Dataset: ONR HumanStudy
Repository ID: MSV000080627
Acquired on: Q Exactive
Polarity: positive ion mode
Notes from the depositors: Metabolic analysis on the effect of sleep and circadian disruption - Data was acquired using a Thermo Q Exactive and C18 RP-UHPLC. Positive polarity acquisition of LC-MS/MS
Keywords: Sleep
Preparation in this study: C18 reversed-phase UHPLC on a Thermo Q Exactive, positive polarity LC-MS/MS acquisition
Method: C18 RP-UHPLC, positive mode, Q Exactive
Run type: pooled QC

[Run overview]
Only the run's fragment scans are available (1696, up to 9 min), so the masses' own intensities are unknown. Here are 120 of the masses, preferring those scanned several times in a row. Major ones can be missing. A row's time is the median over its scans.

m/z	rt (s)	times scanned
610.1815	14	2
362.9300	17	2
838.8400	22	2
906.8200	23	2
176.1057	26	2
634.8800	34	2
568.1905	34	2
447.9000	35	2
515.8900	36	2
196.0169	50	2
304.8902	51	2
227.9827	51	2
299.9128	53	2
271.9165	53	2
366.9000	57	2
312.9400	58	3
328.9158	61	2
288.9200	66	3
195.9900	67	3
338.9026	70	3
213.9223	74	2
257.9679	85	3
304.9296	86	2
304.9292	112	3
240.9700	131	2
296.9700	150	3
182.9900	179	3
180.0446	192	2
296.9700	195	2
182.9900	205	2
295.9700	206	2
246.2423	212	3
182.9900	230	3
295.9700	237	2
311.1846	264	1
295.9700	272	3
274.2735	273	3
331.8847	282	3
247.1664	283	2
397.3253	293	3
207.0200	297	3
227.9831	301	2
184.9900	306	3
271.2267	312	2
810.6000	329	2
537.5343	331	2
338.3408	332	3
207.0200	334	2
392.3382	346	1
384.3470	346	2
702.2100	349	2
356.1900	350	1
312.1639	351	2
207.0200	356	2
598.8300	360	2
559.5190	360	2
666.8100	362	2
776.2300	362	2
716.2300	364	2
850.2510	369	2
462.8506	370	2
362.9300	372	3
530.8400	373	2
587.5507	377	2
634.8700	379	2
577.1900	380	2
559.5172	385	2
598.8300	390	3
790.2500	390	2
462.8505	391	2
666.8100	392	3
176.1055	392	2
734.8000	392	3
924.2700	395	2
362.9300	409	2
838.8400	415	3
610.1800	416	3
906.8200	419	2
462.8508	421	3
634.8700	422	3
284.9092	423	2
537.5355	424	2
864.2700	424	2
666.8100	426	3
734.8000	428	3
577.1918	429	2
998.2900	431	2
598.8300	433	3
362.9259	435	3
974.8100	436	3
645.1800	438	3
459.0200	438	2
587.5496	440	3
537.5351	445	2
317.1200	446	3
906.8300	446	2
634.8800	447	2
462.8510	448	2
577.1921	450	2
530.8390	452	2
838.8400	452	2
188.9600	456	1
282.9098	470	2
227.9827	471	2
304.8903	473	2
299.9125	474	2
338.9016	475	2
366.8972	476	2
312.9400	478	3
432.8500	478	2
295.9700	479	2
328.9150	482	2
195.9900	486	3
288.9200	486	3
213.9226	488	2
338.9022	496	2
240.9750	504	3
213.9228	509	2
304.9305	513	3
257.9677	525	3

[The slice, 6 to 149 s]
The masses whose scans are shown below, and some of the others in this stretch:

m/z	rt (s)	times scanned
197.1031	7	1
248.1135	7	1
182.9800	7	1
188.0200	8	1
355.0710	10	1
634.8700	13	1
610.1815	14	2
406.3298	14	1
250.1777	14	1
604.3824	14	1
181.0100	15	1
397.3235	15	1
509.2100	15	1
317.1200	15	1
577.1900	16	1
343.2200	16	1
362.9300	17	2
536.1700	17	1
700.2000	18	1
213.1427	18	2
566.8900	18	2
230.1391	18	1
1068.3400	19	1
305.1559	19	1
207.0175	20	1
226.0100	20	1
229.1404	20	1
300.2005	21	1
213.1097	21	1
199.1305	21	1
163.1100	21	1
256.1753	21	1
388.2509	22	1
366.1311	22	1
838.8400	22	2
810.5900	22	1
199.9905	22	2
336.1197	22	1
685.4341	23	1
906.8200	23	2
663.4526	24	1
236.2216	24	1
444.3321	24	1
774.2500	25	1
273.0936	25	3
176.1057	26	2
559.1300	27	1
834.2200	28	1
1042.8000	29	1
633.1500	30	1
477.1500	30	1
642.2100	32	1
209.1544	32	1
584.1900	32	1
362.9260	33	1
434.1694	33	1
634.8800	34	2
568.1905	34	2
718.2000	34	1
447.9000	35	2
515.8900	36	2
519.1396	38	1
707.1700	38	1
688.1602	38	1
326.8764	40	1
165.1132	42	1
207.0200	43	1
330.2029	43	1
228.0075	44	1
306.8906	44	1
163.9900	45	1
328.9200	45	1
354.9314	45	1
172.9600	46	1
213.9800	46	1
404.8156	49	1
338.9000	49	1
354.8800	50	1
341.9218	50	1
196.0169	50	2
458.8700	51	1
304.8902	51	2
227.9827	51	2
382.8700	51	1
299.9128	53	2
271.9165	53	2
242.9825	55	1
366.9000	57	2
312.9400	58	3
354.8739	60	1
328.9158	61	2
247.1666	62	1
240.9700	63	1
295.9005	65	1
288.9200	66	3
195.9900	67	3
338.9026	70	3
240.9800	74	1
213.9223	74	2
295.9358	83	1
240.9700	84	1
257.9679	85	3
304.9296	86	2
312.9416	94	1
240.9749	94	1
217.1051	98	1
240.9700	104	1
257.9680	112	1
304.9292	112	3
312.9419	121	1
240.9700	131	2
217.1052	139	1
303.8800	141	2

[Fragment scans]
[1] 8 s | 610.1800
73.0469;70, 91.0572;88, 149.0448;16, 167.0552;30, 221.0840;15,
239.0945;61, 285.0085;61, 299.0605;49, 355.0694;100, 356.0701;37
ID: Likely siloxane background ion. Estimated probability 0.95.

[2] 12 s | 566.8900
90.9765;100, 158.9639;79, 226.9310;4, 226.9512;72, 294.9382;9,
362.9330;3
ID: Likely salt cluster ion. Estimated probability 0.80.

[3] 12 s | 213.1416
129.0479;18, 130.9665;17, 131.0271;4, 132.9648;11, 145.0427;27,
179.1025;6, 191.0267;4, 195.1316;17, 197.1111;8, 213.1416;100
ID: Mass differences fit H2O to 195.1316. No confident formula. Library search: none.

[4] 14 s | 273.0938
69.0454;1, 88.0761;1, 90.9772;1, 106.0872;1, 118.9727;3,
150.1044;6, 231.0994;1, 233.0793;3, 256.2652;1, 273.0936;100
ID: No confident formula. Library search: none.

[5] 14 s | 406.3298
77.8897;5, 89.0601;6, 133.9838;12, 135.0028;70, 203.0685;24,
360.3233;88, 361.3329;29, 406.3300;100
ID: Mass differences fit CH2O2 to 360.3233. No confident formula. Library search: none.

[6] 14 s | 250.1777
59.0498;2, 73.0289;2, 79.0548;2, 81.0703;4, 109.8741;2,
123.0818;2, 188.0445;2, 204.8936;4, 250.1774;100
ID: Tentative composition C15H24NO2+. A better scan would help confirm this. Estimated probability 0.65.
Peak formulas, by exact mass:
- m/z 123.0818 C8H11O+
- m/z 81.0703 C6H9+
- m/z 79.0548 C6H7+
- m/z 73.0289 C3H5O2+
- m/z 59.0498 C3H7O+

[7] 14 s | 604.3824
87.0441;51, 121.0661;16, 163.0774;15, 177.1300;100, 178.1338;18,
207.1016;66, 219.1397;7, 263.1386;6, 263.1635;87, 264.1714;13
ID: Composition C34H54NO8+; not identified further. Estimated probability 0.98. Likely class: Benzene and substituted derivatives.
Peak formulas, by exact mass:
- m/z 263.1635 C16H23O3+
- m/z 219.1397 C14H19O2+
- m/z 207.1016 C12H15O3+
- m/z 163.0774 C10H11O2+
- m/z 121.0661 C8H9O+
- m/z 87.0441 C4H7O2+

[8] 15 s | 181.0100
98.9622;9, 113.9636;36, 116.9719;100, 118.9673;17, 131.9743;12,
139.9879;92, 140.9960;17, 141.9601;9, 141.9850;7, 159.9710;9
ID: Likely inorganic or metal-containing ion. Estimated probability 0.80.

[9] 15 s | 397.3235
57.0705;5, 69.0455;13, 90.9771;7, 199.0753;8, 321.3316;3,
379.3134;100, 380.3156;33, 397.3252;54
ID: Tentative composition C18H42N6NaO2+. This ion alone may not settle the call. Estimated probability 0.52.
Peak formulas, by exact mass:
- m/z 397.3252 C18H42N6NaO2+ precursor
- m/z 379.3134 C18H40N6NaO+
- m/z 69.0455 C3H5N2+
- m/z 57.0705 C4H9+

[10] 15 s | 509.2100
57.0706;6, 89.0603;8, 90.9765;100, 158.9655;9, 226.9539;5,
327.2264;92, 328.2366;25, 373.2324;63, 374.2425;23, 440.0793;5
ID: No confident formula. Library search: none.

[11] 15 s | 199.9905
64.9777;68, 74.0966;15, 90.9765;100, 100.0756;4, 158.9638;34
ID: Likely inorganic or metal-containing ion. Estimated probability 0.80.

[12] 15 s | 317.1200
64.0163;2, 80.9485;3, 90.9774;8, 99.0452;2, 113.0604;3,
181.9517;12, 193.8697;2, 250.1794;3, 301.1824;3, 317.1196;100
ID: Tentative composition C12H22NaO8+. This ion alone may not settle the call.

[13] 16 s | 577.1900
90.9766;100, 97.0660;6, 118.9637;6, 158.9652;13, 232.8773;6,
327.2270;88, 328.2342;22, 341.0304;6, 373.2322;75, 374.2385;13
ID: No confident formula. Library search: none.

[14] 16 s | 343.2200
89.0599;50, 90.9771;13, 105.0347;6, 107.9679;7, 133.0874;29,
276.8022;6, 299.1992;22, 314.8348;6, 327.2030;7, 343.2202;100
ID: Formula candidates: C17H31N2O5+, score 0.09. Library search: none.

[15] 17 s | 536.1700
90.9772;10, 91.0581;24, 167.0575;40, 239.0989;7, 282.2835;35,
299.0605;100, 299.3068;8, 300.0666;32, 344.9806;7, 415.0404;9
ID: Likely siloxane background ion. Estimated probability 0.95.

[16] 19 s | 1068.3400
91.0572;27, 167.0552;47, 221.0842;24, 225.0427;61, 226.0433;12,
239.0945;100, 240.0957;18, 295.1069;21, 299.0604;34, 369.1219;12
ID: Likely siloxane background ion. Estimated probability 0.95.

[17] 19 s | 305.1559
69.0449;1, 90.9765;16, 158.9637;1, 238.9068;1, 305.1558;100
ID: Composition C12H26NaO7+; not identified further. This ion alone may not settle the call.

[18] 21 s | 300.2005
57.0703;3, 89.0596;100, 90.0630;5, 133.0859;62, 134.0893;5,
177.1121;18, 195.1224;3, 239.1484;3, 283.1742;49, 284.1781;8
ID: Best structure, with high confidence: Hexaethylene glycol, OCCOCCOCCOCCOCCOCCO (C12H26O7, [M+NH4]+). Estimated probability 0.93. Likely class: Organooxygen compounds.
Peak formulas, by exact mass:
- m/z 283.1742 C12H27O7+
- m/z 133.0859 C6H13O3+
- m/z 89.0596 C4H9O2+
Candidates for C12H26O7 [M+NH4]+, with the chance of each:
- Hexaethylene glycol, OCCOCCOCCOCCOCCOCCO, p=93%
- something else, p=7%

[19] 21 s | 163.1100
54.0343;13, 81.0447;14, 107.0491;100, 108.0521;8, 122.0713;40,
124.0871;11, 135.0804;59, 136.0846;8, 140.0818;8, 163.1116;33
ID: Ion C11H15O+, likely [M+H]+ of C11H14O; structure open. Estimated probability 0.87.
Peak formulas, by exact mass:
- m/z 163.1116 C11H15O+ precursor
- m/z 135.0804 C9H11O+
- m/z 107.0491 C7H7O+

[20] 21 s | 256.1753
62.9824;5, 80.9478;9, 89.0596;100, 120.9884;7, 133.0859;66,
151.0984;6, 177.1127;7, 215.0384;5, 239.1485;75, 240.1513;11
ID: [M+NH4]+ of C10H22O6, probably pentaethylene glycol, OCCOCCOCCOCCOCCO. Estimated probability 0.88. Likely class: Organooxygen compounds.
Peak formulas, by exact mass:
- m/z 239.1485 C10H23O6+
- m/z 177.1127 C8H17O4+
- m/z 151.0984 C6H15O4+
- m/z 133.0859 C6H13O3+
- m/z 89.0596 C4H9O2+
Candidates for C10H22O6 [M+NH4]+, with the chance of each:
- pentaethylene glycol, OCCOCCOCCOCCOCCO, p=88%
- something else, p=12%

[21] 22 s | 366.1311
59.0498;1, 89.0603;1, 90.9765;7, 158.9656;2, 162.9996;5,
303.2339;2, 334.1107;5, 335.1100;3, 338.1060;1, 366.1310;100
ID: No confident formula. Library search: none.

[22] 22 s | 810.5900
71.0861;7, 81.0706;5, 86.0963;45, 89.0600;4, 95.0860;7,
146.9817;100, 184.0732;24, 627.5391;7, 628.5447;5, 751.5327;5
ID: No confident formula. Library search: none.

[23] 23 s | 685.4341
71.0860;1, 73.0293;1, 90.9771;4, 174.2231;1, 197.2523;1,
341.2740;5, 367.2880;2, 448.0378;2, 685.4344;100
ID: Composition C42H63NaO4P+; not identified further. This ion alone may not settle the call.

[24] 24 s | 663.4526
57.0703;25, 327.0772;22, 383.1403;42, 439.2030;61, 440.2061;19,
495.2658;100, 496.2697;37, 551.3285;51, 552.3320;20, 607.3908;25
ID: C42H63O4P, seen as [M+H]+. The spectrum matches Tris(2,4-di-tert-butylphenyl)phosphate, CC(C)(C)c1ccc(OP(=O)(Oc2ccc(C(C)(C)C)cc2C(C)(C)C)Oc2ccc(C(C)(C)C)cc2C(C)(C)C)c(C(C)(C)C)c1 (MSI level 2). Belongs to Organic acids and derivatives > Organic phosphoric acids and derivatives.
Peak formulas, by exact mass:
- m/z 607.3908 C38H56O4P+
- m/z 551.3285 C34H48O4P+
- m/z 495.2658 C30H40O4P+
- m/z 439.2030 C26H32O4P+
- m/z 383.1403 C22H24O4P+

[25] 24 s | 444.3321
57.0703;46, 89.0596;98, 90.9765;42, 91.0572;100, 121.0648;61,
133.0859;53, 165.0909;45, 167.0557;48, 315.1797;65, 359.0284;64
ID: Composition C24H46NO6+; not identified further. Estimated probability 0.95. Likely class: Benzene and substituted derivatives. A better scan would help confirm this.
Peak formulas, by exact mass:
- m/z 315.1797 C16H27O6+
- m/z 167.0557 C5H11O6+
- m/z 165.0909 C10H13O2+
- m/z 121.0648 C8H9O+
- m/z 57.0703 C4H9+

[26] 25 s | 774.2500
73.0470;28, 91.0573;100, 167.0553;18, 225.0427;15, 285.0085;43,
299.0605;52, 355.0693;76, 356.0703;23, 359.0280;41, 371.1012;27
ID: Likely siloxane background ion. Estimated probability 0.95.

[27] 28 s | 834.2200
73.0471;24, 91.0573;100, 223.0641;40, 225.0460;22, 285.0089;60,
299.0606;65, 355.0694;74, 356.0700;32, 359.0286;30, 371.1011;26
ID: Likely siloxane background ion. Estimated probability 0.95.

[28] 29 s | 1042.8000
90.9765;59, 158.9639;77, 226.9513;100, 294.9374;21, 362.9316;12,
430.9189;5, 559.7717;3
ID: Likely salt cluster ion. Estimated probability 0.90.

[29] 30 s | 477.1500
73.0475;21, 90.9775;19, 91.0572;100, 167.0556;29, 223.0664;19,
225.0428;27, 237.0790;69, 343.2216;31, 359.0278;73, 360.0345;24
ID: Likely siloxane background ion. Estimated probability 0.95.

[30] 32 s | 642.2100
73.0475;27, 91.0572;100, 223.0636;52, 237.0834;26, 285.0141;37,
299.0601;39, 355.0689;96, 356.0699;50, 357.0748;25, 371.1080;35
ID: Likely siloxane background ion. Estimated probability 0.95.

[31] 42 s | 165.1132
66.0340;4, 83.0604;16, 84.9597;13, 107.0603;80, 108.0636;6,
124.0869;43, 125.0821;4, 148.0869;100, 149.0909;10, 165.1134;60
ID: Composition C8H13N4+; not identified further. Estimated probability 1.00.
Peak formulas, by exact mass:
- m/z 165.1134 C8H13N4+ precursor
- m/z 148.0869 C8H10N3+
- m/z 124.0869 C6H10N3+
- m/z 107.0603 C6H7N2+
- m/z 83.0604 C4H7N2+
- m/z 66.0340 C4H4N+

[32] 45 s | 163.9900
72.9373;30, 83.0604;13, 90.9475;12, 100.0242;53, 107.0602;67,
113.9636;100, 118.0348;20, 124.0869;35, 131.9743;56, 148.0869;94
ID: Likely inorganic or metal-containing ion. Estimated probability 0.80.

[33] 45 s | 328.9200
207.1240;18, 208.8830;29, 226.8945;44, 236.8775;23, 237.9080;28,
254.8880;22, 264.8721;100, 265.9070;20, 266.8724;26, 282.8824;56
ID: Likely inorganic or metal-containing ion. Estimated probability 0.80.

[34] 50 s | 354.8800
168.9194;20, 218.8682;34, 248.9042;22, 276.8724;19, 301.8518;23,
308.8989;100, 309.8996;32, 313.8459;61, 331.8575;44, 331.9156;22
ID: Likely inorganic or metal-containing ion. Estimated probability 0.80.

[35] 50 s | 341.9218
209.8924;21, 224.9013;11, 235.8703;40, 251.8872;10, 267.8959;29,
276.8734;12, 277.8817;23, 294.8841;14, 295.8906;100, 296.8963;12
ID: Likely inorganic or metal-containing ion. Estimated probability 0.80.

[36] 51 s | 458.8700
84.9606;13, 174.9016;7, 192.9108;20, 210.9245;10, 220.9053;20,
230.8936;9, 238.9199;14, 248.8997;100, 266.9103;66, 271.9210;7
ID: Likely inorganic or metal-containing ion. Estimated probability 0.80.

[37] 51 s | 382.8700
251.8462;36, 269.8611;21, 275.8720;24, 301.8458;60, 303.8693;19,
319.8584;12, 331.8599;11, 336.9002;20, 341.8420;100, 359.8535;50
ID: Likely inorganic or metal-containing ion. Estimated probability 0.80.

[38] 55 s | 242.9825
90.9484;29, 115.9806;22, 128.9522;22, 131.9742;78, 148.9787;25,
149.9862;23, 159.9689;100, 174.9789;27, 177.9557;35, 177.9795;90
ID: Likely inorganic or metal-containing ion. Estimated probability 0.80.

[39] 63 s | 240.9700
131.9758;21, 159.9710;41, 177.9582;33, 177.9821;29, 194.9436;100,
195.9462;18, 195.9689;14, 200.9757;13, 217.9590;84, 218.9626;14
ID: Likely inorganic or metal-containing ion. Estimated probability 0.80.

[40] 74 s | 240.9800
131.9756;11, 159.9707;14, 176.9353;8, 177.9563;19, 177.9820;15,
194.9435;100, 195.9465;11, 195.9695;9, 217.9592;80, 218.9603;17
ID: Likely inorganic or metal-containing ion. Estimated probability 0.80.

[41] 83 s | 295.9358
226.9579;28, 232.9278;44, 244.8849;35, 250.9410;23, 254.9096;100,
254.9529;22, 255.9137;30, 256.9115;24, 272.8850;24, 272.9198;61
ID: Likely inorganic or metal-containing ion. Estimated probability 0.80.

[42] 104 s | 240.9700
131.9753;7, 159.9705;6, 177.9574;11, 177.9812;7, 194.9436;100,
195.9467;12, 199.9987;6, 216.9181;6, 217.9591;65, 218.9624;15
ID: Likely inorganic or metal-containing ion. Estimated probability 0.80.

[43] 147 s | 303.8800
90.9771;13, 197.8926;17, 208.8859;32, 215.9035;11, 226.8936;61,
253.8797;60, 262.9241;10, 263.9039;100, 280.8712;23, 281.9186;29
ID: Likely inorganic or metal-containing ion. Estimated probability 0.80.

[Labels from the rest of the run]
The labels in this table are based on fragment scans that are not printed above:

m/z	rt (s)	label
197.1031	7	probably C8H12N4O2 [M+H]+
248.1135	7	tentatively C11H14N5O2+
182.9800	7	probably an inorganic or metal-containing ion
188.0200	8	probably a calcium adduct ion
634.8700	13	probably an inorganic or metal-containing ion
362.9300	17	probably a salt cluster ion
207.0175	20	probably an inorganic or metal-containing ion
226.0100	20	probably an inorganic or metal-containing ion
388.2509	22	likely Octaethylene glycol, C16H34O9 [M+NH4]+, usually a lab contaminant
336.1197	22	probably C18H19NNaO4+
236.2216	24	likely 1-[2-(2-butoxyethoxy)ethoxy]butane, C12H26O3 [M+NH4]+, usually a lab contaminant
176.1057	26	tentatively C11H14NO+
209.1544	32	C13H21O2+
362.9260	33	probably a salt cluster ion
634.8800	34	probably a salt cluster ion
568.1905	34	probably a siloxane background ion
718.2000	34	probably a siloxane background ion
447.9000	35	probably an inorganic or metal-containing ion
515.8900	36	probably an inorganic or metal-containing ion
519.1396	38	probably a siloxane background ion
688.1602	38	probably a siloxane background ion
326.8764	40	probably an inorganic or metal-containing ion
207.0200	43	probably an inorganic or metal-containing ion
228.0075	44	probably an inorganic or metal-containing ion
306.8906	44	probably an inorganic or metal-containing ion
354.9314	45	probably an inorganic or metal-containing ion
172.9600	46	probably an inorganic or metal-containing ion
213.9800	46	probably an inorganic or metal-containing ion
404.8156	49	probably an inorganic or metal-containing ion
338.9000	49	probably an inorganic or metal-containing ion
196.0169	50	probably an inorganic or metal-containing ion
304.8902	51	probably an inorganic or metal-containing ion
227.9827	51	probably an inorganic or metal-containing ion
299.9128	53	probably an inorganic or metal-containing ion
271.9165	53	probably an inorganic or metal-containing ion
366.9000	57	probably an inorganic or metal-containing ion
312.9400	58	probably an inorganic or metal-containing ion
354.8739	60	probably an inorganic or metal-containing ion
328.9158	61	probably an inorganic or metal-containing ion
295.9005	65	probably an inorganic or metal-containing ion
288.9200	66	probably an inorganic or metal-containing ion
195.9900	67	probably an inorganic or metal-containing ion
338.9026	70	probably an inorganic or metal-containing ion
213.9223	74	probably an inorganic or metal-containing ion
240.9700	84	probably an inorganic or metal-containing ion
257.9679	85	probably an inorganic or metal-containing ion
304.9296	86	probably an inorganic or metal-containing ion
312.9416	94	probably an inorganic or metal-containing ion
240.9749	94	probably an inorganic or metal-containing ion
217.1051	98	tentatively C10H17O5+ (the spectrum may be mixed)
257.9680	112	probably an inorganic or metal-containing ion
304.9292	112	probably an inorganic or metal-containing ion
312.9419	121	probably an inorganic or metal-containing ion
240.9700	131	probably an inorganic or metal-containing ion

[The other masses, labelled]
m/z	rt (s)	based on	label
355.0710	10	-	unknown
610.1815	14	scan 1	probably a siloxane background ion
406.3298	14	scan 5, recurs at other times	unknown (perhaps background, or a peak's tail)
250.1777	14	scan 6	tentatively C15H24NO2+
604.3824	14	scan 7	C34H54NO8+
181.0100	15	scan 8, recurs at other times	probably an inorganic or metal-containing ion (perhaps background, or a peak's tail)
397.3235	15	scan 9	tentatively C18H42N6NaO2+
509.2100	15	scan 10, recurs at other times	unknown (perhaps background, or a peak's tail)
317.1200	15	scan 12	tentatively C12H22NaO8+
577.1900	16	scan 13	unknown
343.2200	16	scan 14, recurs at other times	unknown (perhaps background, or a peak's tail)
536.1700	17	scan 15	probably a siloxane background ion
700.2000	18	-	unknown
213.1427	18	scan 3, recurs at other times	unknown (perhaps background, or a peak's tail)
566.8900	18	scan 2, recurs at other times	probably a salt cluster ion (perhaps background, or a peak's tail)
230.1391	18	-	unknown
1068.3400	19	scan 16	probably a siloxane background ion
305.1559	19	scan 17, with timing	probably [M+Na]+ of the molecule that gives 300.2005 (Hexaethylene glycol), usually a lab contaminant
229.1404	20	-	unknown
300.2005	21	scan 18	Hexaethylene glycol, C12H26O7 [M+NH4]+, usually a lab contaminant
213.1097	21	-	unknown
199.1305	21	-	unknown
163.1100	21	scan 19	probably C11H14O [M+H]+
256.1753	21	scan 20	likely pentaethylene glycol, C10H22O6 [M+NH4]+, usually a lab contaminant
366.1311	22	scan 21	unknown
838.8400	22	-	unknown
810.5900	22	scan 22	unknown
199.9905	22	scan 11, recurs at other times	probably an inorganic or metal-containing ion (perhaps background, or a peak's tail)
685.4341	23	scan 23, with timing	probably [M+Na]+ of the molecule that gives 663.4526 (putatively Tris(2,4-di-tert-butylphenyl)phosphate), usually a lab contaminant
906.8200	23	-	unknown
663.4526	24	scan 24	putatively Tris(2,4-di-tert-butylphenyl)phosphate, C42H63O4P [M+H]+, usually a lab contaminant
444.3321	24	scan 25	probably C24H46NO6+
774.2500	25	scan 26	probably a siloxane background ion
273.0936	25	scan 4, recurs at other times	unknown (perhaps background, or a peak's tail)
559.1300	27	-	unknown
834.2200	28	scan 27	probably a siloxane background ion
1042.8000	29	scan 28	probably a salt cluster ion
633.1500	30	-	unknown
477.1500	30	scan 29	probably a siloxane background ion
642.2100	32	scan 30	probably a siloxane background ion
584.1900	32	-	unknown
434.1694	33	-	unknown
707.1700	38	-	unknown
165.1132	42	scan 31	C8H13N4+
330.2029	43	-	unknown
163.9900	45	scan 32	probably an inorganic or metal-containing ion
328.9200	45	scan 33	probably an inorganic or metal-containing ion
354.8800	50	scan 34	probably an inorganic or metal-containing ion
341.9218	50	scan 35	probably an inorganic or metal-containing ion
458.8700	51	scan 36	probably an inorganic or metal-containing ion
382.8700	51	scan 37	probably an inorganic or metal-containing ion
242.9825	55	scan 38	probably an inorganic or metal-containing ion
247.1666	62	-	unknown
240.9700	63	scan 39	probably an inorganic or metal-containing ion
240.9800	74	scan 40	probably an inorganic or metal-containing ion
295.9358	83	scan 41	probably an inorganic or metal-containing ion
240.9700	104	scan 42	probably an inorganic or metal-containing ion
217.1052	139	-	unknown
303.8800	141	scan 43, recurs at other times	probably an inorganic or metal-containing ion (perhaps background, or a peak's tail)

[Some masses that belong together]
- At 21 s, 2 masses probably come from one molecule, Hexaethylene glycol (C12H26O7), usually a lab contaminant: 300.2005 [M+NH4]+ and 305.1559 [M+Na]+.
- At 24 s, 2 masses probably come from one molecule, putatively Tris(2,4-di-tert-butylphenyl)phosphate (C42H63O4P), usually a lab contaminant: 663.4526 [M+H]+ and 685.4341 [M+Na]+.